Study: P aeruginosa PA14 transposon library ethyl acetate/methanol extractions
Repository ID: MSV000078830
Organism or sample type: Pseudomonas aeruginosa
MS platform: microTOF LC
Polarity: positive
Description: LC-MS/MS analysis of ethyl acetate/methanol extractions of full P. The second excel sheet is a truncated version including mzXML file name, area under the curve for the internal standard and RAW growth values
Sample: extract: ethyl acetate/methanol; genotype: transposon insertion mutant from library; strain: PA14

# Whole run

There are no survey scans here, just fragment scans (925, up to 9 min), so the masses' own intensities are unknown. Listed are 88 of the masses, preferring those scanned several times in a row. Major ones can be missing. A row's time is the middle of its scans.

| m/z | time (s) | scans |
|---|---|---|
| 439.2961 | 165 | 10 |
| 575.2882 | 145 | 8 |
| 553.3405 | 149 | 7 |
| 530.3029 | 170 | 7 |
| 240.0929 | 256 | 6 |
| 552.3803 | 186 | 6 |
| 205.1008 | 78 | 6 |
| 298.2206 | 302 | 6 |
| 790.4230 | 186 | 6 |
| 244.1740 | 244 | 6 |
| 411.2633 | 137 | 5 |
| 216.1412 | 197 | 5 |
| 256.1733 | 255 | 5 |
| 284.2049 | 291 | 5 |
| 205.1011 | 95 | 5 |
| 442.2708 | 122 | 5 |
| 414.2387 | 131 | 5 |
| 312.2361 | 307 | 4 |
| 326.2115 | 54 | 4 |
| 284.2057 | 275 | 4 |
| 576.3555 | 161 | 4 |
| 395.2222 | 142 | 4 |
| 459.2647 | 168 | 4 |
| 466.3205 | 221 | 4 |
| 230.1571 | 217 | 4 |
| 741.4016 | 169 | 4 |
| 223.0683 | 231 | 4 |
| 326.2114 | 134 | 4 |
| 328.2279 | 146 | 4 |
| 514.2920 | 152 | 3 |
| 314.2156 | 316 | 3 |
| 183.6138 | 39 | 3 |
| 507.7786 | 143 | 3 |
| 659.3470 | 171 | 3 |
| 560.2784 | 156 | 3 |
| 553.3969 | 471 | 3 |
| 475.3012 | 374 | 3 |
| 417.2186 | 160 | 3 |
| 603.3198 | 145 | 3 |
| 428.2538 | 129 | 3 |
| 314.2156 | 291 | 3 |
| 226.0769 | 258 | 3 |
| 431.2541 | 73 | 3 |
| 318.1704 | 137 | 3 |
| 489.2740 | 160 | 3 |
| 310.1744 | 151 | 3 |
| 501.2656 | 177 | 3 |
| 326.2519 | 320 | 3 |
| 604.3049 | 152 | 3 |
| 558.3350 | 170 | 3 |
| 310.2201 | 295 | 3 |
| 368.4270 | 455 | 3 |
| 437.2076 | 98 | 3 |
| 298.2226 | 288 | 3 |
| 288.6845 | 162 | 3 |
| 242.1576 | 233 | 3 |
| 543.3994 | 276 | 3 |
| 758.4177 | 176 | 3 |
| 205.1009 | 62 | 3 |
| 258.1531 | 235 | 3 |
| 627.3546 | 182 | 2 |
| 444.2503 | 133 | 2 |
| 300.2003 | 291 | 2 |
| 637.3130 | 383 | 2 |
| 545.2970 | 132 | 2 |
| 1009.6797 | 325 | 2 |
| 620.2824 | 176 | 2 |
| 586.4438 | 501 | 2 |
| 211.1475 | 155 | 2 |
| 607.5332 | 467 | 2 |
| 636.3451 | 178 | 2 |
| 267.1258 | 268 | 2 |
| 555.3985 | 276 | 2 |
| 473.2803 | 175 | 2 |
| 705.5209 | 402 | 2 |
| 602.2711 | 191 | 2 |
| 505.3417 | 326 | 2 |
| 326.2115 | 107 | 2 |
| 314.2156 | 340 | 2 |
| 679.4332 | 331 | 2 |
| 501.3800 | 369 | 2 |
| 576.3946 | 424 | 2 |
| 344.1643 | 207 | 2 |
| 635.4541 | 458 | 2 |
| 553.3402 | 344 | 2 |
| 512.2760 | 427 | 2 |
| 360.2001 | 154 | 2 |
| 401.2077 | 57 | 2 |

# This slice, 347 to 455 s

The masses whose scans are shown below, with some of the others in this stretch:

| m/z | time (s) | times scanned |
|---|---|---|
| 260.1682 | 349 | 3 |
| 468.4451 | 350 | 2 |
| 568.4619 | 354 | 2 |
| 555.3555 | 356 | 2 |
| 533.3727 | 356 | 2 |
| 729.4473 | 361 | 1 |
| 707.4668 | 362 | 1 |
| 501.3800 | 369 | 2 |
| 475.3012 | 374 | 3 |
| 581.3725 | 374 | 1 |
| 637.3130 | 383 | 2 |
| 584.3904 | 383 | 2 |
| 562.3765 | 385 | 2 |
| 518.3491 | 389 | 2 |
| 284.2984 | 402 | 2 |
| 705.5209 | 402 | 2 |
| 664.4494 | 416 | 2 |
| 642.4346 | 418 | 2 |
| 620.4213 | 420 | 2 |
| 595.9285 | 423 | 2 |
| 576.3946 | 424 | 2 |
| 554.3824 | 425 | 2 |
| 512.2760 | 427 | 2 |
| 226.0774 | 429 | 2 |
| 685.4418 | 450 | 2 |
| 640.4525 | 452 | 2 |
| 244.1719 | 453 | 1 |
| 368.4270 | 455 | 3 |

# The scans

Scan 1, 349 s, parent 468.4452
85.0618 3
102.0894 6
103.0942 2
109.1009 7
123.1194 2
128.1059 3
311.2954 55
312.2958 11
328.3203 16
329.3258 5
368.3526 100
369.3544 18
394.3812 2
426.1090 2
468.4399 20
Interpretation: Tentatively CCCCCCCCCCCCCCCCCC(=O)OCCN1C(C)(C)CC(O)CC1(C)C or a related isomer (C29H57NO3, [M+H]+).
Peak formulas, by exact mass: 109.1009 C8H13+ | 311.2954 C20H39O2+ | 328.3203 C20H42NO2+ | 368.3526 C23H46NO2+ | 468.4399 precursor

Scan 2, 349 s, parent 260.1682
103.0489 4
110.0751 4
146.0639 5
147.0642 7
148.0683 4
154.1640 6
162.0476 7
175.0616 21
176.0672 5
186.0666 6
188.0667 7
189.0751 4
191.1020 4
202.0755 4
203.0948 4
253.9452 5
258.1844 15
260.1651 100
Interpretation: Ion formula probably C16H22NO2+. This scan alone may not settle the call.

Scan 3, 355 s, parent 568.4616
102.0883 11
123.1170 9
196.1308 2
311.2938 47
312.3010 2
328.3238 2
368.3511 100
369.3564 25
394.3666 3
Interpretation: Ion C33H62NO6+, likely [M+H]+ of C33H61NO6; structure open.
Peak formulas, by exact mass: 123.1170 C9H15+ | 311.2938 C20H39O2+ | 368.3511 C23H46NO2+
Ranked candidates for C33H61NO6 [M+H]+: CCCCCCCCCCCCCCCCCC(=O)OCCN1C(C)(C)CC(OC(=O)CCC(=O)O)CC1(C)C (in silico) (22%) | none of these (78%)

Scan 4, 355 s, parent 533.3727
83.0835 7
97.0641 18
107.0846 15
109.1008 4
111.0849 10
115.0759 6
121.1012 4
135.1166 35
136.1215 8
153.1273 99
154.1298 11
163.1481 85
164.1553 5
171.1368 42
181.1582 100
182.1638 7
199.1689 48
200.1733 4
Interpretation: Tentatively CCCCCCCCCC(CC(=O)OC(CCCCCCC)CC(=O)O)OC1OC(C)C(O)C(O)C1O or a related isomer (C28H52O9, [M+H]+).
Peak formulas, by exact mass: 97.0641 C6H9O+ | 107.0846 C8H11+ | 115.0759 C6H11O2+ | 121.1012 C9H13+ | 135.1166 C10H15+ | 153.1273 C10H17O+ | 163.1481 C12H19+ | 171.1368 C10H19O2+ | 181.1582 C12H21O+ | 199.1689 C12H23O2+
Ranked candidates for C28H52O9 [M+H]+: CCCCCCCCCC(CC(=O)OC(CCCCCCC)CC(=O)O)OC1OC(C)C(O)C(O)C1O (26%) | CCCCCCCCCC(CC(=O)O)OC(=O)CC(CCCCCCC)OC1OC(C)C(O)C(O)C1O (18%) | none of these (56%)

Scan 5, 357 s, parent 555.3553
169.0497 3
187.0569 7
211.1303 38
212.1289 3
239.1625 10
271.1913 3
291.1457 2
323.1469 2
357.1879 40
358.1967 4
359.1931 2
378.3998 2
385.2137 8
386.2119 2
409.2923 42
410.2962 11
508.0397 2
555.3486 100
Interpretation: Elutes with scan 4, and the two masses fit one molecule, C28H52O9, as [M+H]+ there and [M+Na]+ here. Without that clue: Tentatively CCCCCCCCCC(CC(=O)O)OC(=O)CC(CCCCCCC)OC1OC(C)C(O)C(O)C1O or a related isomer (C28H52O9, [M+Na]+). Likely class: Fatty Acyls.
Peak formulas, by exact mass: 169.0497 C8H9O4+ | 187.0569 C6H12NaO5+ | 271.1913 C15H27O4+ | 291.1457 C13H23O7+ | 323.1469 C15H24NaO6+ | 409.2923 C22H42NaO5+ | 555.3486 precursor
Ranked candidates for C28H52O9 [M+Na]+: CCCCCCCCCC(CC(=O)O)OC(=O)CC(CCCCCCC)OC1OC(C)C(O)C(O)C1O (40%) | CCCCCCCCCC(CC(=O)OC(CCCCCCC)CC(=O)O)OC1OC(C)C(O)C(O)C1O (15%) | none of these (45%)

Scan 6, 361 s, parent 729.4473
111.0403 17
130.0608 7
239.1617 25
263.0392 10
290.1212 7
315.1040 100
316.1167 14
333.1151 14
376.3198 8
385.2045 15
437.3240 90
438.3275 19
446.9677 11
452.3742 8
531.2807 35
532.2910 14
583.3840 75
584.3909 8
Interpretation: Ion C36H66NaO13+, likely [M+Na]+ of C36H66O13; structure open.
Peak formulas, by exact mass: 111.0403 C4H8NaO2+
Ranked candidates for C36H66O13 [M+Na]+: CCCCCCCCCC(CC(=O)O)OC(=O)CC(CCCCCCCCC)OC1OC(C)C(O)C(O)C1OC1OC(C)C(O)C(O)C1O (48%) | none of these (52%)

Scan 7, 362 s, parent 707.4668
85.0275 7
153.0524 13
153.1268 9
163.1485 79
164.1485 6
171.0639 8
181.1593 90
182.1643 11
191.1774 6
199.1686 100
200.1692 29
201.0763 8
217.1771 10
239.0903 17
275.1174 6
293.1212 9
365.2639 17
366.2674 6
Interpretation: Appears at about the same time as scan 6, and the two masses fit one molecule, C36H66O13, as [M+Na]+ there and [M+H]+ here. That would make the ion C36H67O13+.
Peak formulas, by exact mass: 85.0275 C4H5O2+ | 153.1268 C10H17O+ | 163.1485 C12H19+ | 171.0639 C8H11O4+ | 181.1593 C12H21O+ | 191.1774 C14H23+ | 199.1686 C12H23O2+ | 201.0763 C9H13O5+ | 239.0903 C12H15O5+ | 293.1212 C12H21O8+
Ranked candidates for C36H66O13 [M+H]+: CCCCCCCCCC(CC(=O)O)OC(=O)CC(CCCCCCCCC)OC1OC(C)C(O)C(O)C1OC1OC(C)C(O)C(O)C1O (12%) | none of these (88%)

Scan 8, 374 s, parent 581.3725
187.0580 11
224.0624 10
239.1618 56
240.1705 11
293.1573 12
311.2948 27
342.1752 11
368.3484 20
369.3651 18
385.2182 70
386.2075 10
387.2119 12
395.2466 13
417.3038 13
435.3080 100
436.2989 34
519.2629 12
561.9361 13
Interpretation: Ion C30H54NaO9+, likely [M+Na]+ of C30H54O9; structure open. This scan alone may not settle the call.
Peak formulas, by exact mass: 293.1573 C13H25O7+ | 311.2948 C20H39O2+ | 395.2466 C22H35O6+ | 435.3080 C24H44NaO5+
Ranked candidates for C30H54O9 [M+Na]+: CCCCCCCC=CC(CC(=O)O)OC(=O)CC(CCCCCCCCC)OC1OC(C)C(O)C(O)C1O (in silico) (11%) | CCCCCCC=CCCCC(CC(=O)OC(CCCCCCC)CC(=O)O)OC1OC(C)C(O)C(O)C1O (4%) | none of these (85%)

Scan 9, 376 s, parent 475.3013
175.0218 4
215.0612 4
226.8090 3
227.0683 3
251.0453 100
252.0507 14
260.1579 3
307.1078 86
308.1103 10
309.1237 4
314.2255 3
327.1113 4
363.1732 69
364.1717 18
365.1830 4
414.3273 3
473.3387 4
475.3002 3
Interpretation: Ion C28H44O4P+, likely [M+H]+ of C28H43O4P; structure open. Likely class: Organic phosphoric acids and derivatives.
Peak formulas, by exact mass: 251.0453 C12H12O4P+ | 307.1078 C16H20O4P+ | 363.1732 C20H28O4P+ | 475.3002 precursor

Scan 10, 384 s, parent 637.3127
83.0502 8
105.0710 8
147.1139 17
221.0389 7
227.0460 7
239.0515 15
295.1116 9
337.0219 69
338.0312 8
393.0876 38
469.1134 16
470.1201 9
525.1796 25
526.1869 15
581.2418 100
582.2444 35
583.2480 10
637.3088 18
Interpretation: Ion formula probably C33H51O8P2+.
Peak formulas, by exact mass: 83.0502 C5H7O+ | 105.0710 C8H9+ | 227.0460 C10H12O4P+ | 393.0876 C15H23O8P2+ | 469.1134 C21H27O8P2+ | 525.1796 C25H35O8P2+ | 581.2418 C29H43O8P2+ loss of C4H8 | 637.3088 precursor
Ranked candidates for C33H50O8P2 [M+H]+: CC(C)(C)c1ccc(OP2(=O)OCC3(CO2)COP(=O)(Oc2ccc(C(C)(C)C)cc2C(C)(C)C)OC3)c(C(C)(C)C)c1 (47%) | none of these (53%)

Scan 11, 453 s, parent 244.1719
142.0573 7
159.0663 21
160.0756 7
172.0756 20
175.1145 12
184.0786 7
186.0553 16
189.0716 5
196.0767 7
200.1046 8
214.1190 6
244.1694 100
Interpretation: Ion formula probably C16H22NO+.

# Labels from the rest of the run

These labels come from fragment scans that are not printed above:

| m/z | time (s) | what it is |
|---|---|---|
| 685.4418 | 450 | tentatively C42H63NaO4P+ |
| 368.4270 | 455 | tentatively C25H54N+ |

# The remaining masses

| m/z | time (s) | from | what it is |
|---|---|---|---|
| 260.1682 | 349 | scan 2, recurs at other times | tentatively C16H22NO2+ (perhaps background, or a peak's tail) |
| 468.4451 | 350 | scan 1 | tentatively CCCCCCCCCCCCCCCCCC(=O)OCCN1C(C)(C)CC(O)CC1(C)C or an isomer, C29H57NO3 [M+H]+, usually a lab contaminant |
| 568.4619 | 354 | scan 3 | probably C33H61NO6 [M+H]+ |
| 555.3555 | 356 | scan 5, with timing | tentatively CCCCCCCCCC(CC(=O)O)OC(=O)CC(CCCCCCC)OC1OC(C)C(O)C(O)C1O or an isomer, C28H52O9 [M+Na]+, though it may just be [M+Na]+ of the molecule that gives 533.3727 (C28H52O9) |
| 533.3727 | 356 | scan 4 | tentatively CCCCCCCCCC(CC(=O)OC(CCCCCCC)CC(=O)O)OC1OC(C)C(O)C(O)C1O or an isomer, C28H52O9 [M+H]+ |
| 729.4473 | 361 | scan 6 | probably C36H66O13 [M+Na]+ |
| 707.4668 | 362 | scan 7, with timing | probably [M+H]+ of the molecule that gives 729.4473 (C36H66O13) |
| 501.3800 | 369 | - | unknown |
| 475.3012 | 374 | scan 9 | probably C28H43O4P [M+H]+ |
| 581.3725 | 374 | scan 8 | probably C30H54O9 [M+Na]+ |
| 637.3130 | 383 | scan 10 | tentatively C33H51O8P2+ |
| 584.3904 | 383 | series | probably an ethoxylated polymer, one of a series 44.026 Da apart in neutral mass |
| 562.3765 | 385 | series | probably an ethoxylated polymer, one of a series 44.026 Da apart in neutral mass |
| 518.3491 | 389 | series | probably an ethoxylated polymer, one of a series 44.026 Da apart in neutral mass |
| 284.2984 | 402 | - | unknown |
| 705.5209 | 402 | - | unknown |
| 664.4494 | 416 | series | probably an ethoxylated polymer, one of a series 44.026 Da apart in neutral mass |
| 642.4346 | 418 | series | probably an ethoxylated polymer, one of a series 44.026 Da apart in neutral mass |
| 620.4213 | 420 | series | probably an ethoxylated polymer, one of a series 44.026 Da apart in neutral mass |
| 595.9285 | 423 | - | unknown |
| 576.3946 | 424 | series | probably an ethoxylated polymer, one of a series 44.026 Da apart in neutral mass |
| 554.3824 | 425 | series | probably an ethoxylated polymer, one of a series 44.026 Da apart in neutral mass |
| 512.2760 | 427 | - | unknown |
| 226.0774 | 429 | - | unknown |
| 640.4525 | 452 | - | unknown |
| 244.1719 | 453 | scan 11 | tentatively C16H22NO+ |

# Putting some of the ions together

- At 361 s, 2 masses probably come from one molecule, C36H66O13: 729.4473 [M+Na]+ and 707.4668 [M+H]+.